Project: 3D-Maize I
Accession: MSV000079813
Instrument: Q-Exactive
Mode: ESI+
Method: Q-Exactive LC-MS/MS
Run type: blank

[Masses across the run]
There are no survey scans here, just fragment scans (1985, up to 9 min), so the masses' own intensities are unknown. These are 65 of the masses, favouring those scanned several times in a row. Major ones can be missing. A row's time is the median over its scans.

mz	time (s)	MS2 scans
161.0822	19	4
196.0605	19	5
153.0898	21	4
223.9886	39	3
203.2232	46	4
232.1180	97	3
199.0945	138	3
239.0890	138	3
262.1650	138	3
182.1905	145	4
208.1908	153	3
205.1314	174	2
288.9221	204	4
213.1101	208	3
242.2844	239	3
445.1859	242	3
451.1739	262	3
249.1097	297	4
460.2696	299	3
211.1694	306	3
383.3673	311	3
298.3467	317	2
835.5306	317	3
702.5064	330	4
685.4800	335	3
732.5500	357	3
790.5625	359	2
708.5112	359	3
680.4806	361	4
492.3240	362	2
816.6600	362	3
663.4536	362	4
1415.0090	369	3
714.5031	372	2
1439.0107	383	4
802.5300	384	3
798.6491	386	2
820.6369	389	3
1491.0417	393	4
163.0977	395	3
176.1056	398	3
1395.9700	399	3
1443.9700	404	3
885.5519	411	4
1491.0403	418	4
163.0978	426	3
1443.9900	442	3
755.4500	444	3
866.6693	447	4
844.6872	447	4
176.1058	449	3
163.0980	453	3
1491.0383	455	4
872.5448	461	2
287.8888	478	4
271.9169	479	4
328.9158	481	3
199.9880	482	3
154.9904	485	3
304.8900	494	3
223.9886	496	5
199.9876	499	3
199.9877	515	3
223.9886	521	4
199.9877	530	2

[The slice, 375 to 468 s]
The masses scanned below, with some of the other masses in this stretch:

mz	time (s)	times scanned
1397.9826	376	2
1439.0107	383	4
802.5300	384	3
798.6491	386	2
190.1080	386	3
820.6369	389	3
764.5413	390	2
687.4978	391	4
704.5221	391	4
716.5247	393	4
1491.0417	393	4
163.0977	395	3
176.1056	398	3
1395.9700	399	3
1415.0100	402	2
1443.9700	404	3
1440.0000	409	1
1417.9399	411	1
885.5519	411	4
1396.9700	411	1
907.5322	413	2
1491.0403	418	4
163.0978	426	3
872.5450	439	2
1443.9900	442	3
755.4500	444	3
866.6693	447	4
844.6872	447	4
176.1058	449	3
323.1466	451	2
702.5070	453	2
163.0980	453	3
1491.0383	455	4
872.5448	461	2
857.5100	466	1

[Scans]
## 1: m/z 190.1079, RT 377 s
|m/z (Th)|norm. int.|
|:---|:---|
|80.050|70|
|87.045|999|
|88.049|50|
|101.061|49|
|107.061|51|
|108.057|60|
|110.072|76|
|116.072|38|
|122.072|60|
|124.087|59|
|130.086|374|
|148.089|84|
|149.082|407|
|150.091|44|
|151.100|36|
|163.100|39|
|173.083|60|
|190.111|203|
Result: The ion is C8H16NO4+. Confidence 0.91.
Peaks:
  m/z 80.050 C5H6N+
  m/z 87.045 C4H7O2+
  m/z 101.061 C5H9O2+
  m/z 130.086 C6H12NO2+
  m/z 149.082 C6H13O4+
  m/z 173.083 C8H13O4+

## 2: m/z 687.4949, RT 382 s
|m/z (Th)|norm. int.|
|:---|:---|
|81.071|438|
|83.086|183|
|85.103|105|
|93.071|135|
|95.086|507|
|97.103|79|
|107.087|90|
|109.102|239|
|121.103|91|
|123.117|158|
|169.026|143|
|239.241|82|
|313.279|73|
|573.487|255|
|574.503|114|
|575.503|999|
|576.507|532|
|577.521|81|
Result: Likely formula C38H71O8P ([M+H]+, ion C38H72O8P+). Confidence 0.96. Class: Glycerophospholipids.
Peaks:
  m/z 81.071 C6H9+
  m/z 83.086 C6H11+
  m/z 93.071 C7H9+
  m/z 95.086 C7H11+
  m/z 109.102 C8H13+
  m/z 123.117 C9H15+
  m/z 169.026 C4H10O5P+
  m/z 573.487 C37H65O4+
  m/z 575.503 C37H67O4+
  m/z 577.521 C37H69O4+

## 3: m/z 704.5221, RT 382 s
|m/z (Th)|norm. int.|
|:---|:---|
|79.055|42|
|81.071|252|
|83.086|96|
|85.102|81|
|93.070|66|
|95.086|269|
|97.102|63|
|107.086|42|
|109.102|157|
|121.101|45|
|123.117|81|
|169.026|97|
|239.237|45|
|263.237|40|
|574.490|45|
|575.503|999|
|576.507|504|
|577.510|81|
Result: The ion is C38H75NO8P+. Confidence 0.97. Class: Glycerophospholipids.
Peaks:
  m/z 79.055 C6H7+
  m/z 81.071 C6H9+
  m/z 83.086 C6H11+
  m/z 85.102 C6H13+
  m/z 93.070 C7H9+
  m/z 95.086 C7H11+
  m/z 97.102 C7H13+
  m/z 107.086 C8H11+
  m/z 109.102 C8H13+
  m/z 121.101 C9H13+
  m/z 123.117 C9H15+
  m/z 169.026 C4H10O5P+
  m/z 239.237 C16H31O+
  m/z 575.503 C37H67O4+

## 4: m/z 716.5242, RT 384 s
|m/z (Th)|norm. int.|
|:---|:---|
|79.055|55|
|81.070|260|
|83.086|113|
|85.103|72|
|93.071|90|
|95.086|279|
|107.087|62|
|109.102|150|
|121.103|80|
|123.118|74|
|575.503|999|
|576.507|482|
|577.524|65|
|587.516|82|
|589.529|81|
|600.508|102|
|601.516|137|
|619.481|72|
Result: Fragments are those of a phosphatidylethanolamine. Mass fits PE 34:2, C39H74NO8P, as [M+H]+.
Peaks:
  m/z 79.055 C6H7+
  m/z 81.070 C6H9+
  m/z 83.086 C6H11+
  m/z 95.086 C7H11+
  m/z 109.102 C8H13+
  m/z 575.503 C37H67O4+
  m/z 577.524 C37H69O4+
  m/z 587.516 C35H72O4P+

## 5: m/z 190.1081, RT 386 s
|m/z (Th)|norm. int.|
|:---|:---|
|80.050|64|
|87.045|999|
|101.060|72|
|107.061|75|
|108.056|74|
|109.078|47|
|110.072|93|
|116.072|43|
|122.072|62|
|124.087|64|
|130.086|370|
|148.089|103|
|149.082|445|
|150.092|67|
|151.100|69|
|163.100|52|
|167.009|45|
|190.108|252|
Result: The ion is C8H16NO4+. Confidence 0.91.
Peaks:
  m/z 80.050 C5H6N+
  m/z 87.045 C4H7O2+
  m/z 101.060 C5H9O2+
  m/z 130.086 C6H12NO2+
  m/z 149.082 C6H13O4+
  m/z 190.108 precursor

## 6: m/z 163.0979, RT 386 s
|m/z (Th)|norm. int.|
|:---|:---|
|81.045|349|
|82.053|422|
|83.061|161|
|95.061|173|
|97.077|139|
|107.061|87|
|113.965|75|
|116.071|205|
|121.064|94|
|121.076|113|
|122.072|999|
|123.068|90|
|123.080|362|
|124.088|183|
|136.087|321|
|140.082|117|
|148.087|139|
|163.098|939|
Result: The ion is C8H11N4+. Confidence 1.00.
Peaks:
  m/z 81.045 C4H5N2+
  m/z 83.061 C4H7N2+
  m/z 95.061 C5H7N2+
  m/z 97.077 C5H9N2+
  m/z 107.061 C6H7N2+
  m/z 121.076 C7H9N2+
  m/z 122.072 C6H8N3+
  m/z 123.080 C6H9N3+•
  m/z 124.088 C6H10N3+
  m/z 136.087 C7H10N3+
  m/z 163.098 precursor

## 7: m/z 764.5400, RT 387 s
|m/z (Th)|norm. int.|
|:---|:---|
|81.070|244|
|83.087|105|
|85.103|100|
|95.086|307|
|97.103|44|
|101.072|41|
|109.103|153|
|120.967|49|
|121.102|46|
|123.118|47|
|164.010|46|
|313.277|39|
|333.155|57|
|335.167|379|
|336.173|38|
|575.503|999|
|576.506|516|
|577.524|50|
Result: [M+NH4]+ of PG 34:2, C40H75O10P (rule-based lipid annotation).
Peaks:
  m/z 81.070 C6H9+
  m/z 95.086 C7H11+
  m/z 97.103 C7H13+
  m/z 121.102 C9H13+
  m/z 123.118 C9H15+
  m/z 335.167 C22H23O3+
  m/z 575.503 C37H67O4+
  m/z 577.524 C37H69O4+

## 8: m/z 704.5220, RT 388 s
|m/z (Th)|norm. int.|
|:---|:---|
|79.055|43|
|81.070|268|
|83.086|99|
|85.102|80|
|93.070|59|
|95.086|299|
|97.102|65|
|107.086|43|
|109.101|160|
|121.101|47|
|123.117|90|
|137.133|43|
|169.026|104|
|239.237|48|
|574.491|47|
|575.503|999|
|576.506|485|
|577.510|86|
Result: The ion is C38H75NO8P+. Confidence 1.00. Class: Glycerophospholipids.
Peaks:
  m/z 79.055 C6H7+
  m/z 81.070 C6H9+
  m/z 83.086 C6H11+
  m/z 85.102 C6H13+
  m/z 93.070 C7H9+
  m/z 95.086 C7H11+
  m/z 97.102 C7H13+
  m/z 107.086 C8H11+
  m/z 109.101 C8H13+
  m/z 121.101 C9H13+
  m/z 123.117 C9H15+
  m/z 137.133 C10H17+
  m/z 169.026 C4H10O5P+
  m/z 239.237 C16H31O+
  m/z 575.503 C37H67O4+

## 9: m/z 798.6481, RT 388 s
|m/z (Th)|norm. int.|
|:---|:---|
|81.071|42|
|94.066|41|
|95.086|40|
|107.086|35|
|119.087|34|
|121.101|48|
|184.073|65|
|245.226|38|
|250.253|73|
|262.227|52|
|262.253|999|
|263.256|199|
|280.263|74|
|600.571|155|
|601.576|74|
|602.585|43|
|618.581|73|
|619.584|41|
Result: A weak lead: HexCer 40:2;O3, C46H87NO9, [M+H]+. Confidence 0.51.
Peaks:
  m/z 81.071 C6H9+
  m/z 94.066 C6H8N+
  m/z 121.101 C9H13+
  m/z 250.253 C17H32N+
  m/z 262.253 C18H32N+
  m/z 280.263 C18H34NO+
  m/z 618.581 C40H76NO3+
  m/z 619.584 C44H75O+

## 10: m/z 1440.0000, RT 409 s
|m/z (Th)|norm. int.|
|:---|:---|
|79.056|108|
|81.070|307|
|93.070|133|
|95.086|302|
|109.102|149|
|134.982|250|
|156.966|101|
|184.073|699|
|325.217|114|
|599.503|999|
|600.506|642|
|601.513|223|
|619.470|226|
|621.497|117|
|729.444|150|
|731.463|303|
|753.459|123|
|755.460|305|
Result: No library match. No formula scored well. Small ions: 109.102 C8H13+, 95.086 C7H11+, 93.070 C7H9+, 81.070 C6H9+, 79.056 C6H7+.

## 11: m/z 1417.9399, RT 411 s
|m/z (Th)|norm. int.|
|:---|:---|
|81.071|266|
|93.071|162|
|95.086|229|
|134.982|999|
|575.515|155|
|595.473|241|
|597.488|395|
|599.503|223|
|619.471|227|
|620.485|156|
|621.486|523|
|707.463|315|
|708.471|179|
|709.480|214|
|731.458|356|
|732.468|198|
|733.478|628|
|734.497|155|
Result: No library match. No formula scored well. Small ions: 95.086 C7H11+, 81.071 C6H9+.

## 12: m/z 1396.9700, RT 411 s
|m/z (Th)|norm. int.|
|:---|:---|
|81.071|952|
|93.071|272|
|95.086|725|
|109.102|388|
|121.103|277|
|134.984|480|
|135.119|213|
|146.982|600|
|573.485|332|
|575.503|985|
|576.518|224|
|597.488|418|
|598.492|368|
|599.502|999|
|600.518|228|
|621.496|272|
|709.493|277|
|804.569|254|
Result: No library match. No formula scored well. Small ions: 109.102 C8H13+, 95.086 C7H11+, 81.071 C6H9+.

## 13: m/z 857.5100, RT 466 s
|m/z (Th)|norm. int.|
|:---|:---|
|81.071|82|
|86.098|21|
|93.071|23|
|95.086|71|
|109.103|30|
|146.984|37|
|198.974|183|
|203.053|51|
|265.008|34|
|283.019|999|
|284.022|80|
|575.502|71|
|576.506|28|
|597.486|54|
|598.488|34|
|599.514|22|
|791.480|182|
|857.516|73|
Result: Lipid PI 34:2 (C43H79O13P, [M+Na]+); chains and positions are not fixed. Confidence 0.92.
Peaks:
  m/z 81.071 C6H9+
  m/z 95.086 C7H11+
  m/z 203.053 C6H12NaO6+
  m/z 283.019 C6H13NaO9P+
  m/z 575.502 C35H68NaO4+
  m/z 857.516 precursor

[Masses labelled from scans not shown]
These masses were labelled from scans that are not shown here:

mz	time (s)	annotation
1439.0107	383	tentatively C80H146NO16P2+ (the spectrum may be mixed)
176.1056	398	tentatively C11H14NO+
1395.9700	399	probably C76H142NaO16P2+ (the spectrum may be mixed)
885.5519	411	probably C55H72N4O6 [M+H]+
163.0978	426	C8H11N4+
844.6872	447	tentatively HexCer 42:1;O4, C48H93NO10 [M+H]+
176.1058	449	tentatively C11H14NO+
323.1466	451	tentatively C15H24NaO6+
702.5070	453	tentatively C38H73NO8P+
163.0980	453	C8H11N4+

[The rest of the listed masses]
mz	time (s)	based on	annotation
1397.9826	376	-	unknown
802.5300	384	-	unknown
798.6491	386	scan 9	tentatively HexCer 40:2;O3, C46H87NO9 [M+H]+
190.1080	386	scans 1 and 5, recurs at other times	C8H16NO4+ (perhaps background, or a peak's tail)
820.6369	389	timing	probably [M+Na]+ of the molecule that gives 798.6491 (tentatively HexCer 40:2;O3)
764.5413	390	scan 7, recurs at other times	PG 34:2 or its isomer BMP, C40H75O10P [M+NH4]+ (perhaps background, or a peak's tail)
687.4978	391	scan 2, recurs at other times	probably C38H71O8P [M+H]+ (perhaps background, or a peak's tail)
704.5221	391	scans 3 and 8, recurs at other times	C38H75NO8P+ (perhaps background, or a peak's tail)
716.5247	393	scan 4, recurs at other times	PE 34:2, C39H74NO8P [M+H]+ (perhaps background, or a peak's tail)
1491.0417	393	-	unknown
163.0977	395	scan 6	C8H11N4+
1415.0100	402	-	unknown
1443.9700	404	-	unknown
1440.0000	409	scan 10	unknown
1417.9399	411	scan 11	unknown
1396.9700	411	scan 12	unknown
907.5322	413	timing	probably [M+Na]+ of the molecule that gives 885.5519 (C55H72N4O6)
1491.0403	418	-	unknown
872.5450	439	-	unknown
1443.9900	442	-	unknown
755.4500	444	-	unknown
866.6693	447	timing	probably [M+Na]+ of the molecule that gives 844.6872 (tentatively HexCer 42:1;O4)
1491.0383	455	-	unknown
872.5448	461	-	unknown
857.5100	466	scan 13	PI 34:2, C43H79O13P [M+Na]+

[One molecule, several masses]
- At 386 s, 2 masses probably come from one molecule, tentatively HexCer 40:2;O3 (C46H87NO9): 798.6491 [M+H]+ and 820.6369 [M+Na]+.
- At 411 s, 2 masses probably come from one molecule, C55H72N4O6: 885.5519 [M+H]+ and 907.5322 [M+Na]+.
- At 447 s, 2 masses probably come from one molecule, tentatively HexCer 42:1;O4 (C48H93NO10): 844.6872 [M+H]+ and 866.6693 [M+Na]+.